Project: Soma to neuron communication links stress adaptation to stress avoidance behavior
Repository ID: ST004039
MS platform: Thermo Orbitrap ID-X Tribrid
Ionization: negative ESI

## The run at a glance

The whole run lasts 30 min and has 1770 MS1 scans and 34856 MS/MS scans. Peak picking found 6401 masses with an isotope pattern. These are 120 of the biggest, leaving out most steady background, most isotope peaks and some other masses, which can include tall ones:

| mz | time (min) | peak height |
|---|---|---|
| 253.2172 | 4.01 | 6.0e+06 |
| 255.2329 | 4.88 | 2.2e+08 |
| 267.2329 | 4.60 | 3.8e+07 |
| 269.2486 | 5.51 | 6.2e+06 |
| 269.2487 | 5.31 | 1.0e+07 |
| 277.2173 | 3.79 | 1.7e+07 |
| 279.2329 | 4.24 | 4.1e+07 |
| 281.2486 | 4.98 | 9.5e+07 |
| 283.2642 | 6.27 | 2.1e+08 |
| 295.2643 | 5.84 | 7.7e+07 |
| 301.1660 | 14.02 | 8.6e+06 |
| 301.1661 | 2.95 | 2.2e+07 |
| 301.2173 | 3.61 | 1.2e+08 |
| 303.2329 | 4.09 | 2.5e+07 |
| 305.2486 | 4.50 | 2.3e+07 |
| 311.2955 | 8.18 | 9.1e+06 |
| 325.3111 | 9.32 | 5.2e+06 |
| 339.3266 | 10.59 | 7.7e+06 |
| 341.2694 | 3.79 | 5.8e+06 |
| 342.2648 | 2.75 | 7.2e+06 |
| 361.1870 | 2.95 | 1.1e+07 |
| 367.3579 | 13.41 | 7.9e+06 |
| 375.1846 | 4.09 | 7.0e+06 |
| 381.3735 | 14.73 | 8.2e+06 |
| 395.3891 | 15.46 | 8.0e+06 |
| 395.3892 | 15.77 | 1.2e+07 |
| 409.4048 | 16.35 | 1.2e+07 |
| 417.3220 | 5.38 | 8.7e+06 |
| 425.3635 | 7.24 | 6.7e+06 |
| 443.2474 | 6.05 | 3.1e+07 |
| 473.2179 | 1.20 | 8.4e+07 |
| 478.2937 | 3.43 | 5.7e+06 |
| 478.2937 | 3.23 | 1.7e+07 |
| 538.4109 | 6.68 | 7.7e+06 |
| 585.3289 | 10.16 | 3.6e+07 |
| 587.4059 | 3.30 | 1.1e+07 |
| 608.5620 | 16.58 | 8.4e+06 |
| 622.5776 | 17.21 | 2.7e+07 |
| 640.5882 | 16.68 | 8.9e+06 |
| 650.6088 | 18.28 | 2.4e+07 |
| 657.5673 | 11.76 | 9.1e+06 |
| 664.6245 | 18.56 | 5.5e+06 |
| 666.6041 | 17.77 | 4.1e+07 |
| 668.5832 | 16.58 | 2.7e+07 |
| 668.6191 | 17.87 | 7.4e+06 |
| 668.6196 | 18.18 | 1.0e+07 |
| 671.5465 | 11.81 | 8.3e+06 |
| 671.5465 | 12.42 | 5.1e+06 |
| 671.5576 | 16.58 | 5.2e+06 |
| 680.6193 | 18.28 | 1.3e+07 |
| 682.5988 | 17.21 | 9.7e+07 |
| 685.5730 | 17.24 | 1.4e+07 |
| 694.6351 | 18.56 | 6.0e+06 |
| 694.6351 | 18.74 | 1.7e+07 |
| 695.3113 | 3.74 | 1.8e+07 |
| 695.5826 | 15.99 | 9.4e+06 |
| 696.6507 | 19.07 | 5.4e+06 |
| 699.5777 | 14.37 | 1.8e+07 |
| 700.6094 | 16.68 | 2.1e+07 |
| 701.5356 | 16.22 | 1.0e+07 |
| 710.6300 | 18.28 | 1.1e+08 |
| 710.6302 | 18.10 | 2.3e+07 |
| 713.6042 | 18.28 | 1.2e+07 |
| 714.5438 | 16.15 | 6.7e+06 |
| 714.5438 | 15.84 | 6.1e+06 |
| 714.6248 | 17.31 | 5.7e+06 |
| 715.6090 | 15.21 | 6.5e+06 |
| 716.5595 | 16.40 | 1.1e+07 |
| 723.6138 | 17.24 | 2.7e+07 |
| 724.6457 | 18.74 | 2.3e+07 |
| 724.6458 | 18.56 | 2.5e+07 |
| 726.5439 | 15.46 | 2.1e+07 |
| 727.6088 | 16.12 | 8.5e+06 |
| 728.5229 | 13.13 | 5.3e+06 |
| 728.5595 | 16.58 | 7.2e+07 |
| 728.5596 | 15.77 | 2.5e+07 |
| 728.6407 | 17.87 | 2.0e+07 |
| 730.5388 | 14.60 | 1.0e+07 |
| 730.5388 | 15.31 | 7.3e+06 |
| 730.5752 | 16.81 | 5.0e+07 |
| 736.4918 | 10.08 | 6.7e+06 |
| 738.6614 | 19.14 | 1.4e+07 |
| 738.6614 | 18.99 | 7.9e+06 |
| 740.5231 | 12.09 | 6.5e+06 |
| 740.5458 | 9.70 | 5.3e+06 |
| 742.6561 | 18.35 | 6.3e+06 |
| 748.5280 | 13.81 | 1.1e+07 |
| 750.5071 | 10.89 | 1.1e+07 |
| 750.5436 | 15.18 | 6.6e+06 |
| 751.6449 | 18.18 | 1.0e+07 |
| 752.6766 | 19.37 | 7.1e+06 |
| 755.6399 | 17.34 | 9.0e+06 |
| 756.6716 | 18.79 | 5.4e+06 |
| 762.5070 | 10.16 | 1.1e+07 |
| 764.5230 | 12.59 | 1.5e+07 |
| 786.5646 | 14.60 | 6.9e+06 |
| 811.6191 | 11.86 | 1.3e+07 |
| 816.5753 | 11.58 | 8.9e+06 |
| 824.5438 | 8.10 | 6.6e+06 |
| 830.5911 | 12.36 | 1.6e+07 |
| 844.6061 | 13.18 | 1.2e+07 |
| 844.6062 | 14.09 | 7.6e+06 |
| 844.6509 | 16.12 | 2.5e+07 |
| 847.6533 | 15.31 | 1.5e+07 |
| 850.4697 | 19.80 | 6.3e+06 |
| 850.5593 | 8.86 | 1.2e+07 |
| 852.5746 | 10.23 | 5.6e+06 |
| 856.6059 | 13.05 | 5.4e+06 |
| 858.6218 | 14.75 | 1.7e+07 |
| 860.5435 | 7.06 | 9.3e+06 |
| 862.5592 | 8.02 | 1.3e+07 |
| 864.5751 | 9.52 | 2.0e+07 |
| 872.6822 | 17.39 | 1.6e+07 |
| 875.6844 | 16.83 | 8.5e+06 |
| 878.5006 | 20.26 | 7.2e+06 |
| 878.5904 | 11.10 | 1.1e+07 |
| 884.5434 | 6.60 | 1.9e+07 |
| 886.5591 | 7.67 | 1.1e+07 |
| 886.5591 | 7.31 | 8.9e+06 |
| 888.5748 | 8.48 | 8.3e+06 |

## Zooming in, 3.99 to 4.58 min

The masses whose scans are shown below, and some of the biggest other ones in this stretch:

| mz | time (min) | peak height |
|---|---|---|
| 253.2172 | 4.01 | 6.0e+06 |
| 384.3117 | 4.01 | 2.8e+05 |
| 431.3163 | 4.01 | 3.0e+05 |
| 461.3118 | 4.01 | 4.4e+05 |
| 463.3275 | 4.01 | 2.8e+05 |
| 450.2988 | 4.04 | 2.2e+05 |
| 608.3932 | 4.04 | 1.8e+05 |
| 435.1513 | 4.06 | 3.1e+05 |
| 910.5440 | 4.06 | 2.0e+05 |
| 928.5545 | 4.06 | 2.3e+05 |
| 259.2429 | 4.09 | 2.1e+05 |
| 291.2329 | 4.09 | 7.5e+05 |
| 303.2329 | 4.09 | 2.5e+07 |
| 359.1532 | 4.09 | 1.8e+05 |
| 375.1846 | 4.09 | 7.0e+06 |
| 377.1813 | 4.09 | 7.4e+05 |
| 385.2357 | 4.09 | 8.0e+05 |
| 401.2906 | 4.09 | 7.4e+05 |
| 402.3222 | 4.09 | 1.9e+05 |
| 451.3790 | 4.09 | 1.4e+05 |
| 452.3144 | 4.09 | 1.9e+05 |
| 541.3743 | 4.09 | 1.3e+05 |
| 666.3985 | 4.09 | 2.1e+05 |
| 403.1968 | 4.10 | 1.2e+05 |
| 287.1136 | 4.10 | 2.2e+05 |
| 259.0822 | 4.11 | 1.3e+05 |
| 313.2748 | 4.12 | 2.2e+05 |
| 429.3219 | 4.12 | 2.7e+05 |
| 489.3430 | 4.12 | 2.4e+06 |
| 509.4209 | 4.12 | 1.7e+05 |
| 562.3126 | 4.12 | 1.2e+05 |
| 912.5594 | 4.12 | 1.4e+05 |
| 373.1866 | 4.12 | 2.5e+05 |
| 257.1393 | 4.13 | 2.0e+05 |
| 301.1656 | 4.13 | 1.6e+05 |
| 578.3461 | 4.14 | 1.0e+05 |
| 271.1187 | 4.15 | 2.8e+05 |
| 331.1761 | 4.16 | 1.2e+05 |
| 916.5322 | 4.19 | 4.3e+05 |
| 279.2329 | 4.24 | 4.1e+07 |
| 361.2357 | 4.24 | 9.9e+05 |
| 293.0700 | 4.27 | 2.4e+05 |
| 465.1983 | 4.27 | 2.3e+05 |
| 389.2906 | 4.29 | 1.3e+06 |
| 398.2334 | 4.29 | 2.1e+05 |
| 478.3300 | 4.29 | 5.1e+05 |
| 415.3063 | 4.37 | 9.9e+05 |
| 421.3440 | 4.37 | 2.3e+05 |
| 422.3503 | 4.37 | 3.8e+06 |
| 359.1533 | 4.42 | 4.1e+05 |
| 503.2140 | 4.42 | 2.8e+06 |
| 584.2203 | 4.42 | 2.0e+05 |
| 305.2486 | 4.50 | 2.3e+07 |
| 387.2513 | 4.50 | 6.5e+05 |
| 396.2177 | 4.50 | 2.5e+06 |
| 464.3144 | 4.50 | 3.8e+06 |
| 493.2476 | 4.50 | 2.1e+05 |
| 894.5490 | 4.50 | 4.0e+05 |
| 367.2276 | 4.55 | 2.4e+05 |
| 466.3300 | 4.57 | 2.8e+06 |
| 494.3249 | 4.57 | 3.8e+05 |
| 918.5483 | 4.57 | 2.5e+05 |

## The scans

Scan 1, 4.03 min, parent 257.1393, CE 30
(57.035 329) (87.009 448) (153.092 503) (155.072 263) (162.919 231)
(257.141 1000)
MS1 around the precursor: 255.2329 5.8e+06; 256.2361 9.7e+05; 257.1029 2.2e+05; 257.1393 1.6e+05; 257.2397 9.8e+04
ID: The ion is C13H21O5-. (p = 0.97).
Peak formulas, by exact mass:
  57.035: C3H5O-
  87.009: C3H3O3- loss of C10H18O2
  153.092: C9H13O2- loss of C4H8O3
  155.072: C8H11O3- loss of C5H10O2
  257.141: C13H21O5- precursor

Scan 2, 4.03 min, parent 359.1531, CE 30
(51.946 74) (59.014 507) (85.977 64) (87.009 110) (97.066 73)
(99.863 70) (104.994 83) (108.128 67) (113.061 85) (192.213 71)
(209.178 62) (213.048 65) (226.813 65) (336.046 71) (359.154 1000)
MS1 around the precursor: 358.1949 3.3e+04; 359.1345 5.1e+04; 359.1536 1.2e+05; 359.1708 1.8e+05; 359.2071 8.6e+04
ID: Formula candidates: C20H24ClN2O2- 0.14. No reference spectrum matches. The spectrum may be mixed.

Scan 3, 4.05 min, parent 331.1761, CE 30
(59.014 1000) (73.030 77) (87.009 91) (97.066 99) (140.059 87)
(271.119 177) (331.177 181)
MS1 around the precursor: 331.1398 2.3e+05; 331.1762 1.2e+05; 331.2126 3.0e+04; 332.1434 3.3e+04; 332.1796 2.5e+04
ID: The ion is C16H27O7-. (p = 0.98).
Peak formulas, by exact mass:
  59.014: C2H3O2-
  73.030: C3H5O2-
  87.009: C3H3O3-
  97.066: C6H9O-
  271.119: C13H19O6- loss of C3H8O
  331.177: C16H27O7- precursor

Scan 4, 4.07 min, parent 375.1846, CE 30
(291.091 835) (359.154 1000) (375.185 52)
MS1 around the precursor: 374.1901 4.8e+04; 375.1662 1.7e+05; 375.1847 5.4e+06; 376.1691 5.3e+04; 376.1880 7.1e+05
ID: Formula candidates: C18H31O6S- 0.38. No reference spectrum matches.

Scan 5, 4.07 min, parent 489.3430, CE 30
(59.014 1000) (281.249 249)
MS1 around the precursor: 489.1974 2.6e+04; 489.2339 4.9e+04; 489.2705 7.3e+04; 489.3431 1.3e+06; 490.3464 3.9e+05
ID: Tentative composition C26H49O8-. This scan alone may not settle the call. (p = 0.77).
Peak formulas, by exact mass:
  59.014: C2H3O2-
  281.249: C18H33O2-

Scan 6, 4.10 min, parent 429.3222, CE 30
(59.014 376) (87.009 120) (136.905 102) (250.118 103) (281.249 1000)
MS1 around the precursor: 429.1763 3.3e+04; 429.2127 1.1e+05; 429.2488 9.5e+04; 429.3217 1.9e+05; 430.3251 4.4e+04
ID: Tentative composition C24H45O6-. This scan alone may not settle the call. (p = 0.86) The spectrum may be mixed.
Peak formulas, by exact mass:
  59.014: C2H3O2-
  87.009: C3H3O3-
  281.249: C18H33O2- loss of C6H12O4

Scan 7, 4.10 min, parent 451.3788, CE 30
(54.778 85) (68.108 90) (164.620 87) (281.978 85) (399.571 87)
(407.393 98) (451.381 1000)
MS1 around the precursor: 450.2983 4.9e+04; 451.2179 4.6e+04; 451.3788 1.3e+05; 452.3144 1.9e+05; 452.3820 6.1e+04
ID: The ion is C28H51O4-. This scan alone may not settle the call.

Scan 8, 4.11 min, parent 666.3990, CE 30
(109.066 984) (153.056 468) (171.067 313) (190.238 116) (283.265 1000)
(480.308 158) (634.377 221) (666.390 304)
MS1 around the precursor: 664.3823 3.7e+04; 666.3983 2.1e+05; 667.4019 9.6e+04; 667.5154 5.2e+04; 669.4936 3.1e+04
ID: No formula scored well. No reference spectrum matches.

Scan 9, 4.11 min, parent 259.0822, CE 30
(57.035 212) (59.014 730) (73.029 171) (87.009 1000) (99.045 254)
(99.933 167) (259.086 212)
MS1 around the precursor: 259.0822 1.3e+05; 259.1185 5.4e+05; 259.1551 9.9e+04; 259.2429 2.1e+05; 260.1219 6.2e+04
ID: The ion is C11H15O7-. (p = 0.99).
Peak formulas, by exact mass:
  57.035: C3H5O-
  59.014: C2H3O2-
  73.029: C3H5O2- loss of C8H10O5
  87.009: C3H3O3- loss of C8H12O4
  99.045: C5H7O2- loss of C6H8O5

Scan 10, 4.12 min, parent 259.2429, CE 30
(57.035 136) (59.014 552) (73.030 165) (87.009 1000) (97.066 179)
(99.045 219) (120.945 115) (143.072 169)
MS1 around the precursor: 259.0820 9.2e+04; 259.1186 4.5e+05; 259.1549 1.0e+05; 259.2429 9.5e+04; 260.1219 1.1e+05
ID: The ion is C19H31-. Possibly formed in the source. Much of the strong signal is not assigned to this ion. The spectrum may be mixed.

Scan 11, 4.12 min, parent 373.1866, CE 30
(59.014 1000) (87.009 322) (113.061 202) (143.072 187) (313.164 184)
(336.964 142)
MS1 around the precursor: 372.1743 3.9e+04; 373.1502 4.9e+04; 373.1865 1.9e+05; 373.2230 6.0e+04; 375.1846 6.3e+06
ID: The ion is C18H29O8-. (p = 0.98).
Peak formulas, by exact mass:
  59.014: C2H3O2-
  87.009: C3H3O3-
  113.061: C6H9O2-
  143.072: C7H11O3-

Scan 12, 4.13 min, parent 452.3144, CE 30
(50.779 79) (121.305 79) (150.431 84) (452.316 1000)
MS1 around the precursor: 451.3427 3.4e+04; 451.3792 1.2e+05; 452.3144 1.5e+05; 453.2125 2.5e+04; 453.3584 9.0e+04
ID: Tentative composition C22H47NO6P-. This scan alone may not settle the call.

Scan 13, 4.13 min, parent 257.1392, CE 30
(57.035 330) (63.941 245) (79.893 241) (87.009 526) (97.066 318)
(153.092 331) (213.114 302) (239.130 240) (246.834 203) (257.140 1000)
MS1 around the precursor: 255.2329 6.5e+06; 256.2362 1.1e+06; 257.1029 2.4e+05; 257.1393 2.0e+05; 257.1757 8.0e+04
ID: The ion is C13H21O5-. (p = 0.98).
Peak formulas, by exact mass:
  57.035: C3H5O-
  87.009: C3H3O3- loss of C10H18O2
  97.066: C6H9O- loss of C7H12O4
  153.092: C9H13O2- loss of C4H8O3
  213.114: C11H17O4- loss of C2H4O
  257.140: C13H21O5- precursor

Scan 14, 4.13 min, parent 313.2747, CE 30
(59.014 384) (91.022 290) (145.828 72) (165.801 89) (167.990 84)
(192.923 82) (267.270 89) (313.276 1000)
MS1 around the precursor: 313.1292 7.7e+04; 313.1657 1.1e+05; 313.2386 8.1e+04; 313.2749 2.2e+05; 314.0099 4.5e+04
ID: Tentative composition C19H37O3-. The spectrum may be mixed.

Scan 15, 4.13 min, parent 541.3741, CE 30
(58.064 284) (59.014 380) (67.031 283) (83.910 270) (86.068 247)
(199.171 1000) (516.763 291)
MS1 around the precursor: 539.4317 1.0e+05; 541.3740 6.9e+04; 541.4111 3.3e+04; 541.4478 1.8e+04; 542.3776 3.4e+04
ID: Formula candidates: C30H53O8- 0.42. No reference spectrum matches.

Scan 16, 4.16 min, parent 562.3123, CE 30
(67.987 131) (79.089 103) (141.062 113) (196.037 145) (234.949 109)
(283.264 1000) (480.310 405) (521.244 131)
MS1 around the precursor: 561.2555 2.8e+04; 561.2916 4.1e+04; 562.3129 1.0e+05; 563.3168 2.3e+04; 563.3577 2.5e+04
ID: Formula candidates: C29H44N3O8- 0.15. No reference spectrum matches.

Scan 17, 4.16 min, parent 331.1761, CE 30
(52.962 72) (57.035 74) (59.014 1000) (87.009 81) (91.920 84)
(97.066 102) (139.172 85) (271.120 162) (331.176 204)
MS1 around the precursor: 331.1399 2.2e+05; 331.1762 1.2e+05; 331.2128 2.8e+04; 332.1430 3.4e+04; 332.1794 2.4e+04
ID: The ion is C16H27O7-. (p = 0.98).
Peak formulas, by exact mass:
  57.035: C3H5O-
  59.014: C2H3O2-
  87.009: C3H3O3-
  97.066: C6H9O-
  331.176: C16H27O7- precursor

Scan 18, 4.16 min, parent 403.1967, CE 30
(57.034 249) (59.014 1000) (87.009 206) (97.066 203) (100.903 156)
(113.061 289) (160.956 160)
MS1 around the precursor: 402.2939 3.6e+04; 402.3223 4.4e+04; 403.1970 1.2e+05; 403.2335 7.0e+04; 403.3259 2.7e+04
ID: The ion is C19H31O9-. (p = 0.99).
Peak formulas, by exact mass:
  57.034: C3H5O-
  59.014: C2H3O2-
  87.009: C3H3O3-
  97.066: C6H9O-
  113.061: C6H9O2-

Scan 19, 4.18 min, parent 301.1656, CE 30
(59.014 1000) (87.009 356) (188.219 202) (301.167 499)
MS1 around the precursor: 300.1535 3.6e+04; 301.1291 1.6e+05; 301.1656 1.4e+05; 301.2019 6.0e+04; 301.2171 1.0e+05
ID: The ion is C15H25O6-. (p = 0.91).
Peak formulas, by exact mass:
  59.014: C2H3O2-
  87.009: C3H3O3-
  301.167: C15H25O6- precursor

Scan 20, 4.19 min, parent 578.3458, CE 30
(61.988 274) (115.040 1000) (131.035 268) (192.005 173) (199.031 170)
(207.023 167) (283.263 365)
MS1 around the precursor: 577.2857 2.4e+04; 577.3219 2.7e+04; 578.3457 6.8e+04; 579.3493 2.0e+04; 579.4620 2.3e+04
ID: No formula scored well. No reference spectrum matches.

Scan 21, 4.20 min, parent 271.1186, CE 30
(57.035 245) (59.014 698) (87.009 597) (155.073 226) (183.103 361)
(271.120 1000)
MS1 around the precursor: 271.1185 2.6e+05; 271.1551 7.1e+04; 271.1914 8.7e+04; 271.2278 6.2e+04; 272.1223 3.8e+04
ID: Tentative composition C13H19O6-. (p = 0.90).
Peak formulas, by exact mass:
  57.035: C3H5O-
  59.014: C2H3O2-
  87.009: C3H3O3- loss of C10H16O3
  183.103: C10H15O3- loss of C3H4O3
  271.120: C13H19O6- precursor

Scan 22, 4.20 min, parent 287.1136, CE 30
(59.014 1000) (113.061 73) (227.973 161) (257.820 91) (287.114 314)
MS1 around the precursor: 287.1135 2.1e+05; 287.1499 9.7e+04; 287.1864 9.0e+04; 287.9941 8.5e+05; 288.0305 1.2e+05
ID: The ion is C13H19O7-. (p = 0.94).
Peak formulas, by exact mass:
  59.014: C2H3O2-
  113.061: C6H9O2- loss of C7H10O5
  287.114: C13H19O7- precursor

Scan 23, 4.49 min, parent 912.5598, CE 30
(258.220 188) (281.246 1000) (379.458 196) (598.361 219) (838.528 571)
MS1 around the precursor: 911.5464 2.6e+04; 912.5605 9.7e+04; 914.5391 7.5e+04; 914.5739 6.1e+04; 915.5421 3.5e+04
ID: Tentative composition C48H83NO13P-. Another ion of the same compound would help confirm this.

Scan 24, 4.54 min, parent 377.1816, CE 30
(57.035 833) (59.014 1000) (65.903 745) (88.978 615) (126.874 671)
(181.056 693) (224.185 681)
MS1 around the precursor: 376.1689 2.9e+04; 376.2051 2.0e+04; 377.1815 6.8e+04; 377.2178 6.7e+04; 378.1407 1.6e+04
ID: Tentative composition C17H29O9-. This scan alone may not settle the call. Much of the strong signal is not assigned to this ion.

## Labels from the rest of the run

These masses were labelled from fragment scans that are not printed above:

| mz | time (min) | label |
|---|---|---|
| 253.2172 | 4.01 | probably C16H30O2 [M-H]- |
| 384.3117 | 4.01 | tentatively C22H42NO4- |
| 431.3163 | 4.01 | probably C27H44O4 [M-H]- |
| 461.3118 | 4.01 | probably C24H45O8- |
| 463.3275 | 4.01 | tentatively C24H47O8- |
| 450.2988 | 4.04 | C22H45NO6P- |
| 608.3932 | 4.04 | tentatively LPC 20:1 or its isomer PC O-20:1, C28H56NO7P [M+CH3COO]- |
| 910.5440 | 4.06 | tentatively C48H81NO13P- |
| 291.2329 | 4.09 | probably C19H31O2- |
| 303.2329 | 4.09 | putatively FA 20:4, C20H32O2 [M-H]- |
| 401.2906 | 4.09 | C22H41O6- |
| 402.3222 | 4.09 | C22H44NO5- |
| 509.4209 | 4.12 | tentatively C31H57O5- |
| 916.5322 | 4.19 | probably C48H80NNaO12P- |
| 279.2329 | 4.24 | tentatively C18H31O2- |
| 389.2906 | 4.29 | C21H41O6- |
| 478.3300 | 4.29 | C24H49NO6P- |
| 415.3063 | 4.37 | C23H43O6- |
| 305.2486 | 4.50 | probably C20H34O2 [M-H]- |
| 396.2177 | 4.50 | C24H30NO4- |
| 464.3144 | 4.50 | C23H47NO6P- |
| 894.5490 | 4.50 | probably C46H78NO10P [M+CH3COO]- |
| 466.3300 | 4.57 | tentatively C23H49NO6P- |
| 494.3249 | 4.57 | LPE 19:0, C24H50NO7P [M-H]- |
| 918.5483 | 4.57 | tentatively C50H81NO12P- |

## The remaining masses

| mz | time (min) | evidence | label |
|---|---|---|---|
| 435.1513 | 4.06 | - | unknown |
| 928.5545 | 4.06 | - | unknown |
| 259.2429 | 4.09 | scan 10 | probably C19H31- (the spectrum may be mixed) |
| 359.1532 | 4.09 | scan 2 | unknown |
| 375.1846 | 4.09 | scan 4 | unknown |
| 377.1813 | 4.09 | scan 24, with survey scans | probably an isotope peak of 375.1846, and not the ion that its scan alone suggests |
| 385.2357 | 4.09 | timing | probably [M-H+CH3COONa]- of the molecule that gives 303.2329 (putatively FA 20:4) |
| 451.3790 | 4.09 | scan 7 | probably C28H51O4- |
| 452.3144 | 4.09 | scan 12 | tentatively C22H47NO6P- |
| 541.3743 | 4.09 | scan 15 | unknown |
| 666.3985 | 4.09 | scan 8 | unknown |
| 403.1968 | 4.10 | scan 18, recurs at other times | C19H31O9- (perhaps background, or a peak's tail) |
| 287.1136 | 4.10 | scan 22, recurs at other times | C13H19O7- (perhaps background, or a peak's tail) |
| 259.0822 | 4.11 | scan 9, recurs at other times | C11H15O7- (perhaps background, or a peak's tail) |
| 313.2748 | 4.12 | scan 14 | tentatively C19H37O3- (the spectrum may be mixed) |
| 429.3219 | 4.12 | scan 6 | tentatively C24H45O6- (the spectrum may be mixed) |
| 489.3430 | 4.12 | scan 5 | tentatively C26H49O8- |
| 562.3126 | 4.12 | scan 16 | unknown |
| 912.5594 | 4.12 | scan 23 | tentatively C48H83NO13P- |
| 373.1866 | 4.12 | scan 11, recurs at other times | C18H29O8- (perhaps background, or a peak's tail) |
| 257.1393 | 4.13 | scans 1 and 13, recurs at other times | C13H21O5- (perhaps background, or a peak's tail) |
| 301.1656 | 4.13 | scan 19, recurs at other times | C15H25O6- (perhaps background, or a peak's tail) |
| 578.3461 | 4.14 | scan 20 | unknown |
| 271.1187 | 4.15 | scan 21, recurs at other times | tentatively C13H19O6- (perhaps background, or a peak's tail) |
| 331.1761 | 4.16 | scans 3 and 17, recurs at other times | C16H27O7- (perhaps background, or a peak's tail) |
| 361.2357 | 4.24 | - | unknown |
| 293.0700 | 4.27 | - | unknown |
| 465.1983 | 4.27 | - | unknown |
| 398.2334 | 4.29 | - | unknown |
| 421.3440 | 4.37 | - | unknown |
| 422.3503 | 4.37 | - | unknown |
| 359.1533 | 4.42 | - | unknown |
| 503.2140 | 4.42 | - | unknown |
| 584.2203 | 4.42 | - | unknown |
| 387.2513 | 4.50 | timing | probably [M-H+CH3COONa]- of the molecule that gives 305.2486 (C20H34O2) |
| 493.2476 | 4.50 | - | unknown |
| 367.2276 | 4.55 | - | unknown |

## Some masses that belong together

- At 4.09 min, 2 masses probably come from one molecule, putatively FA 20:4 (C20H32O2): 303.2329 [M-H]- and 385.2357 [M-H+CH3COONa]-.
- At 4.50 min, 2 masses probably come from one molecule, C20H34O2: 305.2486 [M-H]- and 387.2513 [M-H+CH3COONa]-.